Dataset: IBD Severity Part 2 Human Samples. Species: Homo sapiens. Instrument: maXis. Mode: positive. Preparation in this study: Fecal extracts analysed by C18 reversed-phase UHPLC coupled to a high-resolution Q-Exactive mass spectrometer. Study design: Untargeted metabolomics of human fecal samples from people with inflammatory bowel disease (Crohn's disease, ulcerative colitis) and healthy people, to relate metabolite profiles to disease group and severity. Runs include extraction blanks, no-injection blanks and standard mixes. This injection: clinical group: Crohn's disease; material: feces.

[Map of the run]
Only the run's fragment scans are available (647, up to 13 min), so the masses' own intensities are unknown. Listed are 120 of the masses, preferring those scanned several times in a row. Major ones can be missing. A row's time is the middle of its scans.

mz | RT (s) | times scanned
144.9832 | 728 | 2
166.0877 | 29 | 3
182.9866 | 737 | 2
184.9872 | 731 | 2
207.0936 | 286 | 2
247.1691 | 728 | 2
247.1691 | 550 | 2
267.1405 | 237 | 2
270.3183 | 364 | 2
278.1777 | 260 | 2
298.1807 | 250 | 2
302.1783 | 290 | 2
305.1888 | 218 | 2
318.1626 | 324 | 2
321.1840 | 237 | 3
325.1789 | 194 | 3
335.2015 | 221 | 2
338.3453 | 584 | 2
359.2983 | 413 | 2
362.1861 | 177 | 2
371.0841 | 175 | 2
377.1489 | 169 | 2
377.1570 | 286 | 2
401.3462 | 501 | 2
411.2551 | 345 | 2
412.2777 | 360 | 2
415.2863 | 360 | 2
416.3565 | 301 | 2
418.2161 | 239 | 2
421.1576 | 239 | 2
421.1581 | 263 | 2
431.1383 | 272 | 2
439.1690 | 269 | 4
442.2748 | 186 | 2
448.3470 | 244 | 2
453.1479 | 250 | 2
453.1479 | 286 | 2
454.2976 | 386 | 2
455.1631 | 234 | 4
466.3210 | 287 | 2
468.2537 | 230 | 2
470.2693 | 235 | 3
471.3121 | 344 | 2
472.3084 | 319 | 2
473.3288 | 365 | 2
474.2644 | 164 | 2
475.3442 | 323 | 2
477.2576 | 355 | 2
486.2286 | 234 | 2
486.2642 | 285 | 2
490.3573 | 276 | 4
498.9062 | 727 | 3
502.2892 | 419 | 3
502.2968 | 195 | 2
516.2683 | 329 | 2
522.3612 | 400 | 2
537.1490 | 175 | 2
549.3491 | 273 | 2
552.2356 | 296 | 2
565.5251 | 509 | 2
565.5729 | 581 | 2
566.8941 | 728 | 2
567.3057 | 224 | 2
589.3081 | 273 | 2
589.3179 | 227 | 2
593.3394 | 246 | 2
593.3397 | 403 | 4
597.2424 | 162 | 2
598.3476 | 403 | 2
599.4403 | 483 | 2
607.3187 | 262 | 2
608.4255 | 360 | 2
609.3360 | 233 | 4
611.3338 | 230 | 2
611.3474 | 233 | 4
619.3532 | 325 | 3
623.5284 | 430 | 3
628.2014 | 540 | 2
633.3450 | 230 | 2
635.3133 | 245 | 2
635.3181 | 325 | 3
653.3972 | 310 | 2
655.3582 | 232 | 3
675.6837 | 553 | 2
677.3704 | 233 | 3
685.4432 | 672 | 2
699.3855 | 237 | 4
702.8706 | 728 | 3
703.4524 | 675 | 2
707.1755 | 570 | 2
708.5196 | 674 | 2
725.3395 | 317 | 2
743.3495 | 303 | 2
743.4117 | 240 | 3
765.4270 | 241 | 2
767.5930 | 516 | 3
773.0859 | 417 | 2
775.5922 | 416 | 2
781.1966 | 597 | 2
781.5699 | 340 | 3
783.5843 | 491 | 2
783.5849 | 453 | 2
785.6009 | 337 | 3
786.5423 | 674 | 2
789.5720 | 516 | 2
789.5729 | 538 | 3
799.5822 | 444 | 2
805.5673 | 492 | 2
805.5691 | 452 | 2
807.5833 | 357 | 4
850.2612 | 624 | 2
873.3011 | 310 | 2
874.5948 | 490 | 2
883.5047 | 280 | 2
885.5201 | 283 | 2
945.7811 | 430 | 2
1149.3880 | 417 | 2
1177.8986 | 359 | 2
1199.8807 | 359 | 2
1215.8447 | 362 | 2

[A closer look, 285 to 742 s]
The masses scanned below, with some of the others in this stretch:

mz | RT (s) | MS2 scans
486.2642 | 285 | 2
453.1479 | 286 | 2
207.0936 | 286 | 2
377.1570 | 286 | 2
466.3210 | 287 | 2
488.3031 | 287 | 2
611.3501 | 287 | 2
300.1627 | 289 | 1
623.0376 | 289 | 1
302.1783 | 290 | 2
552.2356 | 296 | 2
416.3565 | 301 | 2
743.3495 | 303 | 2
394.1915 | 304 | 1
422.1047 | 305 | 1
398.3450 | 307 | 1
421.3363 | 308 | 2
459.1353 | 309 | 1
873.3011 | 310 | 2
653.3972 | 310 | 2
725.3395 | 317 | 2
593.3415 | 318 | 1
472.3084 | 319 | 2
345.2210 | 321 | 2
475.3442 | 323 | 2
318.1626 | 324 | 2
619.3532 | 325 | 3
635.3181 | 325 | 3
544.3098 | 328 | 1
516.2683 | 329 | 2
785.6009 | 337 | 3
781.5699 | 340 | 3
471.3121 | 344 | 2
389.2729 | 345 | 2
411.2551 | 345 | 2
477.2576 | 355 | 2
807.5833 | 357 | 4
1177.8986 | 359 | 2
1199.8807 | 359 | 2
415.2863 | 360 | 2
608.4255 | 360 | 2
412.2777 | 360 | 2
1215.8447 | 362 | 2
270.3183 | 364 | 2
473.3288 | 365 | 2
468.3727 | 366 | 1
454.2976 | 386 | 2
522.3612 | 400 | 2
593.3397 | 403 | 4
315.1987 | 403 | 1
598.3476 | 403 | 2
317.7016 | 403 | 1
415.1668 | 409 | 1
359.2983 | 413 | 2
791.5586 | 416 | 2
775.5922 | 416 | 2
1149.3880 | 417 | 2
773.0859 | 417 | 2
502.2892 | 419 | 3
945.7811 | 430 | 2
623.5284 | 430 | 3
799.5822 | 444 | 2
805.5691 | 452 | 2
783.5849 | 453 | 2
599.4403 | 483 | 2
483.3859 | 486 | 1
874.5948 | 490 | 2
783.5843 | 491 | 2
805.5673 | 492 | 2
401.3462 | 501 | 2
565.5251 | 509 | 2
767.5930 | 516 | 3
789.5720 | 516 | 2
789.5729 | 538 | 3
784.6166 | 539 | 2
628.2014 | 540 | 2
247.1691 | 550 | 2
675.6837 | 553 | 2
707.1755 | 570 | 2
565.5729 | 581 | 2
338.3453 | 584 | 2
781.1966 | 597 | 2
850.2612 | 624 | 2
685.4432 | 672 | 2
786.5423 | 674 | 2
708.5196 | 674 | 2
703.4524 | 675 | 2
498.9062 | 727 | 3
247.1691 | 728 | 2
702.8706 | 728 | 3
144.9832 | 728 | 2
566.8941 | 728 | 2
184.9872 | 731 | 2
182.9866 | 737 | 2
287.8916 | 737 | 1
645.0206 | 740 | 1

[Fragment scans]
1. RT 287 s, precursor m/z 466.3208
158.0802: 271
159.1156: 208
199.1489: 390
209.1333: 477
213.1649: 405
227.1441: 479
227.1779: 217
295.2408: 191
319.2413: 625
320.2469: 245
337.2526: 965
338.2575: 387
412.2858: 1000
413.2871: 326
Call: glycocholic acid, C26H43NO6, [M+H]+, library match (level 2). SMILES CC(CCC(=O)NCC(=O)O)C1CCC2C3C(O)CC4CC(O)CCC4(C)C3CC(O)C12C.
Annotated peaks:
  337.2526: C24H33O+
  319.2413: C24H31+
  159.1156: C12H15+
  158.0802: C7H12NO3+ from *C(C)CCC(=O)NCC(=O)O

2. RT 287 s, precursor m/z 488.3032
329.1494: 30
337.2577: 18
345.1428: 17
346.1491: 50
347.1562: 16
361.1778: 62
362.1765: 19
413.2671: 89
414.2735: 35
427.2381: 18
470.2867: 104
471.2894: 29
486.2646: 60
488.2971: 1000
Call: Comes out with scan 1, and the two masses fit one molecule, C26H43NO6, as [M+H]+ there and [M+Na]+ here. [M+Na]+ of C26H43NO6; a weak lead is glycocholic acid, CC(CCC(=O)NCC(=O)O)C1CCC2C3C(O)CC4CC(O)CCC4(C)C3CC(O)C12C or something close to it.

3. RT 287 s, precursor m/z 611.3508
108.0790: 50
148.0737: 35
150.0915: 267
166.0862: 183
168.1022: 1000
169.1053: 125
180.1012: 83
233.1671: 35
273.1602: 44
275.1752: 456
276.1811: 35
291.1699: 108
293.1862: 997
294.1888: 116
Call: Best ion formula, uncertain: C33H47N4O7+. (p = 0.85).
Annotated peaks:
  293.1862: C16H25N2O3+
  291.1699: C16H23N2O3+
  275.1752: C16H23N2O2+
  273.1602: C16H21N2O2+
  180.1012: C10H14NO2+
  168.1022: C9H14NO2+
  166.0862: C9H12NO2+
  150.0915: C9H12NO+

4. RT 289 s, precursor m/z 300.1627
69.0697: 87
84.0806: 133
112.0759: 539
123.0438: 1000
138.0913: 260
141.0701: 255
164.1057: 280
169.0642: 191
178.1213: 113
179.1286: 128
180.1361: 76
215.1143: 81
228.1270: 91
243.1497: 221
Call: Tentatively O=C(C=CC=CC=Cc1ccc(O)c(O)c1)N1CCCCC1 (C18H21NO3, [M+H]+). (p = 0.59).
Structure candidates for C18H21NO3 [M+H]+, most likely first:
  0.59 O=C(C=CC=CC=Cc1ccc(O)c(O)c1)N1CCCCC1
  0.41 something else
Annotated peaks:
  169.0642: C12H9O+
  141.0701: C11H9+
  138.0913: C8H12NO+
  123.0438: C7H7O2+
  112.0759: C6H10NO+
  84.0806: C5H10N+
  69.0697: C5H9+

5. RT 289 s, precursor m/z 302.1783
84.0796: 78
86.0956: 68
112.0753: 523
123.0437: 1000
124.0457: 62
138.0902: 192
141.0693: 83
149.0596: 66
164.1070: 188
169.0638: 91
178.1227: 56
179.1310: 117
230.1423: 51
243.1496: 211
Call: Likely formula C18H23NO3 ([M+H]+, ion C18H24NO3+). (p = 0.86).
Structure candidates for C18H23NO3 [M+H]+, most likely first:
  0.17 O=C(C=CC=CCCc1ccc(O)c(O)c1)N1CCCCC1 (in silico)
  0.83 something else
Annotated peaks:
  179.1310: C11H17NO+•
  178.1227: C11H16NO+
  169.0638: C12H9O+
  164.1070: C10H14NO+
  149.0596: C9H9O2+
  141.0693: C11H9+
  138.0902: C8H12NO+
  123.0437: C7H7O2+
  112.0753: C6H10NO+
  86.0956: C5H12N+

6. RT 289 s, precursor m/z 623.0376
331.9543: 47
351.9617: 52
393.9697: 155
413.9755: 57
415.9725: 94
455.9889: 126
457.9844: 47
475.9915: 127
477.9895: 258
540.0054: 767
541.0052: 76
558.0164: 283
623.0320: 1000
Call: Likely inorganic or metal-containing ion. A better scan would help confirm this. (p = 0.78)

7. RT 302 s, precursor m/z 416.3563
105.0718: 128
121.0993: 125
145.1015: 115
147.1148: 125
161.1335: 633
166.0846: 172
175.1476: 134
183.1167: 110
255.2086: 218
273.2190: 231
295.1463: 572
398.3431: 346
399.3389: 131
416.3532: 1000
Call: Ion formula C27H46NO2+; adduct and structure open.

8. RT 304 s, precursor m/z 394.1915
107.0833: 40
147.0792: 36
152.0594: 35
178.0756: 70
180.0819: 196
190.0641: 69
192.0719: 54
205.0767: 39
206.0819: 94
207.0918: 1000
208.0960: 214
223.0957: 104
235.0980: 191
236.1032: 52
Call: Likely formula C21H23N5O3 ([M+H]+, ion C21H24N5O3+). (p = 0.75). Likely class: Carboxylic acids and derivatives.
Annotated peaks:
  235.0980: C14H11N4+
  223.0957: C10H13N3O3+•
  207.0918: C14H11N2+
  190.0641: C14H8N+

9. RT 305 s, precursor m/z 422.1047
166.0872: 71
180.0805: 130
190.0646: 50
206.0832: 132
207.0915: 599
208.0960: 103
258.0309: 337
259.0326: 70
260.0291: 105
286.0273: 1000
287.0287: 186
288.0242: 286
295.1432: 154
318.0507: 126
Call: Ranked ion formulas (unconfirmed): C18H20N3O7S+ 0.09. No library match.

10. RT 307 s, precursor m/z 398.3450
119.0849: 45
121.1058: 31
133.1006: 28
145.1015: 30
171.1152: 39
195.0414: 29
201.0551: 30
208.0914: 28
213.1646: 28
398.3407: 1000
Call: Ion formula C27H44NO+; adduct and structure open.

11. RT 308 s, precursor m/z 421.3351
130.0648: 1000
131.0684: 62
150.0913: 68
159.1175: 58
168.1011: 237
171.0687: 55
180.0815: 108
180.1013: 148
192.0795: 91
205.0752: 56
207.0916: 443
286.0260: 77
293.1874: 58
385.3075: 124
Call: Ion formula C26H45O4+; adduct and structure open. A better scan would help confirm this. Much of the strong signal is not assigned to this ion.

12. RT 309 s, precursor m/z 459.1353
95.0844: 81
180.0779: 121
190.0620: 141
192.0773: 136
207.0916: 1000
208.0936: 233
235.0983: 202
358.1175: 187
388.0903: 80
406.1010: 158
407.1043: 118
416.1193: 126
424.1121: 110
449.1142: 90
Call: Tentatively Losartan carboxylic acid, CCCCc1nc(Cl)c(C(=O)O)n1Cc1ccc(-c2ccccc2-c2nn[nH]n2)cc1 (C22H21ClN6O2, [M+Na]+). (p = 0.58).
Structure candidates for C22H21ClN6O2 [M+Na]+, most likely first:
  0.58 Losartan carboxylic acid, CCCCc1nc(Cl)c(C(=O)O)n1Cc1ccc(-c2ccccc2-c2nn[nH]n2)cc1
  0.42 something else
Annotated peaks:
  235.0983: C14H11N4+
  95.0844: C7H11+

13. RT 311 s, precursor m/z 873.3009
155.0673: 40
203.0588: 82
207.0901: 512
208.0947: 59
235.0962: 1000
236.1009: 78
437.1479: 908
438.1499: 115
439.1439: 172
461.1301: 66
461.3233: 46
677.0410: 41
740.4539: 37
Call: Elutes with scan 12, and together they fit one molecule, C22H21ClN6O2, as [M+Na]+ there and [2M+H]+ here. The ion is then C44H43Cl2N12O4+.
Annotated peaks:
  207.0901: C8H16ClN2O2+
  203.0588: C8H12ClN2O2+

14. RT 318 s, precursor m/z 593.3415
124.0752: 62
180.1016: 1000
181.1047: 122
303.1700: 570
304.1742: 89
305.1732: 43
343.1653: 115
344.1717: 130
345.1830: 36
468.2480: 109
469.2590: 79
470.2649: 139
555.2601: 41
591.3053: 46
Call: Tentatively Urobilinogen, CCC1=C(C)C(Cc2[nH]c(Cc3[nH]c(CC4NC(=O)C(C)=C4CC)c(C)c3CCC(=O)O)c(CCC(=O)O)c2C)NC1=O (C33H44N4O6, [M+H]+). (p = 0.64). Likely class: Tetrapyrroles and derivatives.
Structure candidates for C33H44N4O6 [M+H]+, most likely first:
  0.64 Urobilinogen, CCC1=C(C)C(Cc2[nH]c(Cc3[nH]c(CC4NC(=O)C(C)=C4CC)c(C)c3CCC(=O)O)c(CCC(=O)O)c2C)NC1=O
  0.06 CCC1=C(C)C(Cc2[nH]c(Cc3[nH]c(CC4NC(=O)C(CC)=C4C)c(C)c3CCC(=O)O)c(CCC(=O)O)c2C)NC1=O
  0.30 something else
Annotated peaks:
  470.2649: C26H36N3O5+
  469.2590: C28H37O6+
  468.2480: C26H34N3O5+
  344.1717: C19H24N2O4+•
  343.1653: C19H23N2O4+
  303.1700: C17H23N2O3+
  180.1016: C10H14NO2+
  124.0752: C7H10NO+

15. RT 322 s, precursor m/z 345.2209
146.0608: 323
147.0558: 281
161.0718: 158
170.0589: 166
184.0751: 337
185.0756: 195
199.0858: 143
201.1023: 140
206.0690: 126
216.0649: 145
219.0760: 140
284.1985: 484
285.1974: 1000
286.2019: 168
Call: Neutral losses: C2H4O2 to 285.1974. No formula scored well. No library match.

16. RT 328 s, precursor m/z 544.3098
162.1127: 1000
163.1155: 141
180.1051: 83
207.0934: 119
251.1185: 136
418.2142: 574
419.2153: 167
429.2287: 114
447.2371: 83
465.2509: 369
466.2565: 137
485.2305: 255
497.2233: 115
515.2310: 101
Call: Neutral losses: C3H9N to 485.2305. By mass alone: 162.1127 C7H16NO3+. No formula scored well. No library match.

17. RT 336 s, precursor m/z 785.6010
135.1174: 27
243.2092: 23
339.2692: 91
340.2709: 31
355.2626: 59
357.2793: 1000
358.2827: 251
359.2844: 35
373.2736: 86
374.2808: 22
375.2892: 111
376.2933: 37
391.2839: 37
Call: Ion formula C48H81O8+; adduct and structure open. (p = 1.00).
Annotated peaks:
  375.2892: C24H39O3+
  373.2736: C24H37O3+
  357.2793: C24H37O2+
  355.2626: C24H35O2+

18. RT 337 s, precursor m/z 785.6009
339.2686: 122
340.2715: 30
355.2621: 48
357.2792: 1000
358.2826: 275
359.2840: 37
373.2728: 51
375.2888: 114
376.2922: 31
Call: Ion formula C48H81O8+; adduct and structure open. (p = 1.00).
Annotated peaks:
  375.2888: C24H39O3+
  373.2728: C24H37O3+
  357.2792: C24H37O2+
  355.2621: C24H35O2+
  339.2686: C24H35O+

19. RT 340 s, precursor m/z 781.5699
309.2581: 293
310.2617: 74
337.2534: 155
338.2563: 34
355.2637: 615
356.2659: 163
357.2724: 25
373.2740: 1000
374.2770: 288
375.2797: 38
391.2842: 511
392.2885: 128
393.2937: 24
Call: Ion formula C48H77O8+; adduct and structure open. (p = 1.00).
Annotated peaks:
  391.2842: C24H39O4+
  373.2740: C24H37O3+
  355.2637: C24H35O2+
  337.2534: C24H33O+
  309.2581: C23H33+

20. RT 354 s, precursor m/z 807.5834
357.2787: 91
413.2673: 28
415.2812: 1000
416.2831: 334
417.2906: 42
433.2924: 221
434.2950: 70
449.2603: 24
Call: Ion formula C48H80NaO8+; adduct and structure open. (p = 1.00). Likely class: Steroids and steroid derivatives.
Annotated peaks:
  433.2924: C24H42NaO5+
  415.2812: C24H40NaO4+
  357.2787: C24H37O2+

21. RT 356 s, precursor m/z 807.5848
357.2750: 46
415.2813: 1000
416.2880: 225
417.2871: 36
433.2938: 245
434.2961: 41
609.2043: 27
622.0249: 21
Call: Ion formula C48H80NaO8+; adduct and structure open. (p = 0.97).
Structure candidates for C24H40O4 [2M+Na]+, most likely first:
  0.19 ChenoDeoxyCholic acid, CC(CCC(=O)O)C1CCC2C3C(O)CC4CC(O)CCC4(C)C3CCC12C
  0.08 Hyodeoxycholic acid, CC(CCC(=O)O)C1CCC2C3CC(O)C4CC(O)CCC4(C)C3CCC12C
  0.06 CC(CCC(=O)O)C1CCC2C3CCC4CC(O)CCC4(C)C3C(O)CC12C
  0.04 1beta,3alpha-Dihydroxy-5beta-cholan-24-oic Acid, CC(CCC(=O)O)C1CCC2C3CCC4CC(O)CC(O)C4(C)C3CCC12C
  0.63 something else
Annotated peaks:
  433.2938: C26H41O5+
  416.2880: C24H41NaO4+•
  415.2813: C24H40NaO4+
  357.2750: C22H38NaO2+

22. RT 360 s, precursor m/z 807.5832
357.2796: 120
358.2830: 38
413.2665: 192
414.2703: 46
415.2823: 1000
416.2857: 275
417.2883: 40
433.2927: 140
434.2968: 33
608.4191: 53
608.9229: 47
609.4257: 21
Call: Ion formula C48H80NaO8+; adduct and structure open. (p = 1.00).
Annotated peaks:
  357.2796: C24H37O2+

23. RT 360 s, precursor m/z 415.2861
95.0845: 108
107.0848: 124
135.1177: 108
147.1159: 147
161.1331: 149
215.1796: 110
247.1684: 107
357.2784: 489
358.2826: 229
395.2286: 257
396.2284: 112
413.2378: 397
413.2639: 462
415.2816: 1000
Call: [M+Na]+ of C24H40O4: ChenoDeoxyCholic acid, CC(CCC(=O)O)C1CCC2C3C(O)CC4CC(O)CCC4(C)C3CCC12C, or an isomer much like it. (p = 0.92). Likely class: Steroids and steroid derivatives.
Annotated peaks:
  415.2816: C24H40NaO4+ precursor
  357.2784: C24H37O2+
  247.1684: C16H23O2+
  215.1796: C16H23+
  161.1331: C12H17+
  147.1159: C11H15+
  107.0848: C8H11+
  95.0845: C7H11+

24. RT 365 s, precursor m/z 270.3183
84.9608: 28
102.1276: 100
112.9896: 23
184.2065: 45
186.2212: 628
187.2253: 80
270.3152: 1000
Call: Ion formula C18H40N+; adduct and structure open. (p = 1.00).
Annotated peaks:
  270.3152: C18H40N+ precursor
  186.2212: C12H28N+ (loss of C6H12)
  184.2065: C12H26N+ (loss of C6H14)
  102.1276: C6H16N+

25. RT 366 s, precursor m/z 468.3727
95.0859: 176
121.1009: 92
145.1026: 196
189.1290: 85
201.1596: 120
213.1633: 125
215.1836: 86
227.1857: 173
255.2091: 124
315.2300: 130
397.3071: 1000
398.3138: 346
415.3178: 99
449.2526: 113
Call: Likely formula C27H46O5 ([M+NH4]+, ion C27H50NO5+).

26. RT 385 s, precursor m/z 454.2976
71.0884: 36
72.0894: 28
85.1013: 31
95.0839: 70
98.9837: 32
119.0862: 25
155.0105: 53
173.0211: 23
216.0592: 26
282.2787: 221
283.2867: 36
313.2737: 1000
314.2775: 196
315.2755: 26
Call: lysophosphatidylethanolamine; LPE 16:0; C21H44NO7P; [M+H]+.
Annotated peaks:
  313.2737: C19H37O3+
  282.2787: C18H36NO+
  155.0105: C3H8O5P+

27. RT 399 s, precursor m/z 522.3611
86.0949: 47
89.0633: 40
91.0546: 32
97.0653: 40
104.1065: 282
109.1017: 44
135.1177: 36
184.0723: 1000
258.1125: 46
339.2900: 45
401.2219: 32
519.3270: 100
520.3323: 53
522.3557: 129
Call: LPC 18:1, C26H52NO7P, [M+H]+; lysophosphatidylcholine by its class-specific fragments.
Annotated peaks:
  522.3557: C26H53NO7P+ precursor
  339.2900: C21H39O3+
  184.0723: C5H15NO4P+
  109.1017: C8H13+
  104.1065: C5H14NO+
  97.0653: C6H9O+

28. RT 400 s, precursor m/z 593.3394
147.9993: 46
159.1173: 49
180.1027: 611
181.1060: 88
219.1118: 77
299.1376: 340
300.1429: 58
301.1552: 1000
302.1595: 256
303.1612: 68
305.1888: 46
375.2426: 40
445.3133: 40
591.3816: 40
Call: Likely formula C33H44N4O6 ([M+H]+, ion C33H45N4O6+). (p = 0.96).
Structure candidates for C33H44N4O6 [M+H]+, most likely first:
  0.45 Urobilinogen, CCC1=C(C)C(Cc2[nH]c(Cc3[nH]c(CC4NC(=O)C(C)=C4CC)c(C)c3CCC(=O)O)c(CCC(=O)O)c2C)NC1=O
  0.55 something else
Annotated peaks:
  305.1888: C22H25O+
  301.1552: C17H21N2O3+
  299.1376: C17H19N2O3+
  219.1118: C12H15N2O2+
  159.1173: C12H15+

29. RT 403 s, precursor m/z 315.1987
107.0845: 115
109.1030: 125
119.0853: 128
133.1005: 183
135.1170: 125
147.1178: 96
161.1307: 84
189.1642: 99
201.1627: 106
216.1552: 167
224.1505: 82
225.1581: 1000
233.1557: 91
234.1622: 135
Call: By mass alone: 135.1170 C10H15+. No formula scored well. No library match.

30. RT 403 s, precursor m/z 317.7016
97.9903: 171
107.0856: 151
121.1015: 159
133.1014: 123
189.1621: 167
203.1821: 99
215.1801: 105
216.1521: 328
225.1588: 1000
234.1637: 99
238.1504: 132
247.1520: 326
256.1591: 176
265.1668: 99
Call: By mass alone: 107.0856 C8H11+. No formula scored well. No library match.

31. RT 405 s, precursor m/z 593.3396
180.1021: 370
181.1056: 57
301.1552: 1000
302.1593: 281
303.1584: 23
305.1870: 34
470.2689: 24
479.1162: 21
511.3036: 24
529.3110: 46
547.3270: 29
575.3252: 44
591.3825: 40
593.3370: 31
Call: Likely formula C33H44N4O6 ([M+H]+, ion C33H45N4O6+). (p = 0.98).
Structure candidates for C33H44N4O6 [M+H]+, most likely first:
  0.45 Urobilinogen, CCC1=C(C)C(Cc2[nH]c(Cc3[nH]c(CC4NC(=O)C(C)=C4CC)c(C)c3CCC(=O)O)c(CCC(=O)O)c2C)NC1=O
  0.55 something else
Annotated peaks:
  593.3370: C33H45N4O6+ precursor
  301.1552: C17H21N2O3+
  180.1021: C10H14NO2+

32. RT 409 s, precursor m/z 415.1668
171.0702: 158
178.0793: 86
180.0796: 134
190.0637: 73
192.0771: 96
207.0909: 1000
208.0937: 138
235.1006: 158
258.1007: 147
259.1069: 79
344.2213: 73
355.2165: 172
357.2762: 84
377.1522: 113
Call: Best ion formula, uncertain: C21H19N8O2+. (p = 0.59).
Annotated peaks:
  207.0909: C14H11N2+
  192.0771: C9H10N3O2+
  180.0796: C13H10N+

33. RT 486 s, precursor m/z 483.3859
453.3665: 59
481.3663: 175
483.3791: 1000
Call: Likely formula C30H52O3 ([M+Na]+, ion C30H52NaO3+).

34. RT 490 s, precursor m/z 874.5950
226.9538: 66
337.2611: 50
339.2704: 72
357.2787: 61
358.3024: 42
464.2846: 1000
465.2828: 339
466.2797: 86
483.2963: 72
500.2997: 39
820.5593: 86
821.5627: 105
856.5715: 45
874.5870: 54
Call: Likely formula C50H83NO9S ([M+H]+, ion C50H84NO9S+). (p = 0.87).
Structure candidates for C50H83NO9S [M+H]+, most likely first:
  0.21 CC(CCC(=O)OC1CCC2(C)C(CCC3C2CC(O)C2(C)C(C(C)CCC(=O)NCCS(=O)(=O)O)CCC32)C1)C1CCC2C3C(O)CC4CC(O)CCC4(C)C3CCC12C
  0.15 CC(CCC(=O)OC1CCC2(C)C(C1)CC(O)C1C2CCC2(C)C(C(C)CCC(=O)NCCS(=O)(=O)O)CCC12)C1CCC2C3C(O)CC4CC(O)CCC4(C)C3CCC12C
  0.04 CC(CCC(=O)OC1CCC2(C)C(CCC3C2CC(O)C2(C)C(C(C)CCC(=O)NCCS(=O)(=O)O)CCC32)C1)C1CCC2C3CCC4CC(O)CCC4(C)C3CC(O)C12C (in silico)
  0.03 CC(CCC(=O)OC1CC2CC(O)CCC2(C)C2CCC3(C)C(C(C)CCC(=O)NCCS(=O)(=O)O)CCC3C12)C1CCC2C3C(O)CC4CC(O)CCC4(C)C3CCC12C
  0.57 something else
Annotated peaks:
  874.5870: C50H84NO9S+ precursor
  856.5715: C50H82NO8S+ (loss of H2O)
  821.5627: C50H79NO6S+•
  466.2797: C25H40NO7+
  464.2846: C22H42NO9+
  357.2787: C24H37O2+
  339.2704: C21H39OS+

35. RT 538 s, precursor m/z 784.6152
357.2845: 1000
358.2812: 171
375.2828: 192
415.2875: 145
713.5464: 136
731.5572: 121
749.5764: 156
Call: Ion formula C48H82NO7+; adduct and structure open. This ion alone may not settle the call.

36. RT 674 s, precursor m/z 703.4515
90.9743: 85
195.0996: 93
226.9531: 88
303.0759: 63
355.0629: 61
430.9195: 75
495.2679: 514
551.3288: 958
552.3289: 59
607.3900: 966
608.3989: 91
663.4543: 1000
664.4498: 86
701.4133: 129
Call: Best ion formula, uncertain: C42H65NaO5P+. (p = 0.87).
Annotated peaks:
  663.4543: C42H64O4P+ (loss of HNaO)
  551.3288: C34H48O4P+
  303.0759: C14H17NaO4P+

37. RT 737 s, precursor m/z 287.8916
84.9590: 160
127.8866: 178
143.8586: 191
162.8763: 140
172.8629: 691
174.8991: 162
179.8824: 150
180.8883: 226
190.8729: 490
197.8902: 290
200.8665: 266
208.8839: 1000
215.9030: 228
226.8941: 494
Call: Likely inorganic or metal-containing ion. (p = 0.80)

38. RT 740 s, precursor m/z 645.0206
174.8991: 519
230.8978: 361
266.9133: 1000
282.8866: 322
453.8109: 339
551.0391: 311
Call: Likely inorganic or metal-containing ion. (p = 0.65)

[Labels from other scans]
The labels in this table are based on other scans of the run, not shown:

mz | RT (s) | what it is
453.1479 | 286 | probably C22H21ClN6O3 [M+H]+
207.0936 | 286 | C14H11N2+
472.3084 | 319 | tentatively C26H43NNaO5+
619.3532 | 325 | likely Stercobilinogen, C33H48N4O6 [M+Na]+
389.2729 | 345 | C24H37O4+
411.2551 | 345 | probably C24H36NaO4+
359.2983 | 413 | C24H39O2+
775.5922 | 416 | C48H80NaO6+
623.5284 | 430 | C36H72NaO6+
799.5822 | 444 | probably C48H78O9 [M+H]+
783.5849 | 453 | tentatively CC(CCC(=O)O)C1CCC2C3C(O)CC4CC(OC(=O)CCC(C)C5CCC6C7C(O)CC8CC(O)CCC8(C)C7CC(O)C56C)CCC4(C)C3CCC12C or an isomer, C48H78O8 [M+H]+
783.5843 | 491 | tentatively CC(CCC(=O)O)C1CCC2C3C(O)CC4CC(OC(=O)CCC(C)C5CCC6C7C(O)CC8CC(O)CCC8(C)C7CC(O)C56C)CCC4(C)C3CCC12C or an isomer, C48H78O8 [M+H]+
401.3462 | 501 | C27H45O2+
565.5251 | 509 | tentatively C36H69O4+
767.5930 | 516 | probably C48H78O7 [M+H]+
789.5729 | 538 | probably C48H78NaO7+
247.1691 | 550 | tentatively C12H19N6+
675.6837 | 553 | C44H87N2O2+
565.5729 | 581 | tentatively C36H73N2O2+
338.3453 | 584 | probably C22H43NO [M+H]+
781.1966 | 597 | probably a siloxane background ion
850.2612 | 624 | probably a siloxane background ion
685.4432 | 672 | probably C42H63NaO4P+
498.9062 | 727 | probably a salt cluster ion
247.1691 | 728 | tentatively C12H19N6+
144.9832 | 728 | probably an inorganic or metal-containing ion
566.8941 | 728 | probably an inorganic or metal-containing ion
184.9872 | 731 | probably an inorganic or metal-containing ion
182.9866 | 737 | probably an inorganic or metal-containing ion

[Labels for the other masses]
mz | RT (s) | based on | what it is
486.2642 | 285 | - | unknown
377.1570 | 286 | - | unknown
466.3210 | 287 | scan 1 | putatively glycocholic acid, C26H43NO6 [M+H]+
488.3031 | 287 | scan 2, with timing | probably [M+Na]+ of the molecule that gives 466.3210 (putatively glycocholic acid)
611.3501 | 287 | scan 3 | tentatively C33H47N4O7+
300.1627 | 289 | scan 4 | tentatively O=C(C=CC=CC=Cc1ccc(O)c(O)c1)N1CCCCC1, C18H21NO3 [M+H]+
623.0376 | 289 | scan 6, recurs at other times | probably an inorganic or metal-containing ion (perhaps background, or a peak's tail)
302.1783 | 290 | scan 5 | probably C18H23NO3 [M+H]+
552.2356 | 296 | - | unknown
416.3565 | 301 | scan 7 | probably C27H46NO2+
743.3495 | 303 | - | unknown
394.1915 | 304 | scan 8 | probably C21H23N5O3 [M+H]+
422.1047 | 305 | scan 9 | unknown
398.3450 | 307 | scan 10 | probably C27H44NO+
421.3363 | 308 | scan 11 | probably C26H45O4+ (the spectrum may be mixed)
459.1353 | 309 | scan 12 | tentatively Losartan carboxylic acid, C22H21ClN6O2 [M+Na]+
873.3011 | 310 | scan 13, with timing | probably [2M+H]+ of the molecule that gives 459.1353 (tentatively Losartan carboxylic acid)
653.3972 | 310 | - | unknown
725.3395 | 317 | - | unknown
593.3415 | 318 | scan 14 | tentatively Urobilinogen, C33H44N4O6 [M+H]+
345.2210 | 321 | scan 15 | unknown
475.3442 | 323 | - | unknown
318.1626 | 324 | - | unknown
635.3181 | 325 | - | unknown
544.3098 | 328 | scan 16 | unknown
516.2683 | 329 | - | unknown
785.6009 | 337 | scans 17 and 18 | C48H81O8+
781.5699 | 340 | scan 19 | C48H77O8+
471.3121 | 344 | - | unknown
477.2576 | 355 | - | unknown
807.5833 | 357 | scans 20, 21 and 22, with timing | probably [2M+Na]+ of the molecule that gives 415.2863 (ChenoDeoxyCholic acid or an isomer)
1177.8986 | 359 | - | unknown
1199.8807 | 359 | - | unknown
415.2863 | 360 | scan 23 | ChenoDeoxyCholic acid or an isomer, C24H40O4 [M+Na]+
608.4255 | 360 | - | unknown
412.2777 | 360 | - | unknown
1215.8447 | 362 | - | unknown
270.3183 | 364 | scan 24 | C18H40N+
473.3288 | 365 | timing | probably [M+Na]+ of the molecule that gives 468.3727 (C27H46O5)
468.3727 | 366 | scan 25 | probably C27H46O5 [M+NH4]+
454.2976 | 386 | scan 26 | LPE 16:0, C21H44NO7P [M+H]+
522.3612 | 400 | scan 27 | LPC 18:1, C26H52NO7P [M+H]+
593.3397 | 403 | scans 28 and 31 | probably C33H44N4O6 [M+H]+
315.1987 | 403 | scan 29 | unknown
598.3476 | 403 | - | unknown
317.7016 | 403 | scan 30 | unknown
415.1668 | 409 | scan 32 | tentatively C21H19N8O2+
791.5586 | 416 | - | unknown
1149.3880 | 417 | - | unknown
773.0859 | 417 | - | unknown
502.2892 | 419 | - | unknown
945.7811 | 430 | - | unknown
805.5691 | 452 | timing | probably [M+Na]+ of the molecule that gives 783.5849 (C48H78O8)
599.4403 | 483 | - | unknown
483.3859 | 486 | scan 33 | probably C30H52O3 [M+Na]+
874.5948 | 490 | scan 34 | probably C50H83NO9S [M+H]+
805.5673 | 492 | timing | probably [M+Na]+ of the molecule that gives 783.5843 (C48H78O8)
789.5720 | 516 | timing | probably [M+Na]+ of the molecule that gives 767.5930 (C48H78O7)
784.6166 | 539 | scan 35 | probably C48H82NO7+
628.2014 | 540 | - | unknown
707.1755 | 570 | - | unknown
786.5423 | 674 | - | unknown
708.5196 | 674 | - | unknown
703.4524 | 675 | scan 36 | tentatively C42H65NaO5P+
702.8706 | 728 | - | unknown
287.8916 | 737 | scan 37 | probably an inorganic or metal-containing ion
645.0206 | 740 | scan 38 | probably an inorganic or metal-containing ion

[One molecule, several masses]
- At 287 s, 2 masses probably come from one molecule, putatively glycocholic acid (C26H43NO6): 466.3210 [M+H]+ and 488.3031 [M+Na]+.
- At 309 s, 2 masses probably come from one molecule, tentatively Losartan carboxylic acid (C22H21ClN6O2): 459.1353 [M+Na]+ and 873.3011 [2M+H]+.
- At 360 s, 2 masses probably come from one molecule, ChenoDeoxyCholic acid or an isomer (C24H40O4): 415.2863 [M+Na]+ and 807.5833 [2M+Na]+.
- At 366 s, 2 masses probably come from one molecule, C27H46O5: 468.3727 [M+NH4]+ and 473.3288 [M+Na]+.
- At 453 s, 2 masses probably come from one molecule, tentatively CC(CCC(=O)O)C1CCC2C3C(O)CC4CC(OC(=O)CCC(C)C5CCC6C7C(O)CC8CC(O)CCC8(C)C7CC(O)C56C)CCC4(C)C3CCC12C or an isomer (C48H78O8): 783.5849 [M+H]+ and 805.5691 [M+Na]+.
- At 491 s, 2 masses probably come from one molecule, tentatively CC(CCC(=O)O)C1CCC2C3C(O)CC4CC(OC(=O)CCC(C)C5CCC6C7C(O)CC8CC(O)CCC8(C)C7CC(O)C56C)CCC4(C)C3CCC12C or an isomer (C48H78O8): 783.5843 [M+H]+ and 805.5673 [M+Na]+.
- At 516 s, 2 masses probably come from one molecule, C48H78O7: 767.5930 [M+H]+ and 789.5720 [M+Na]+.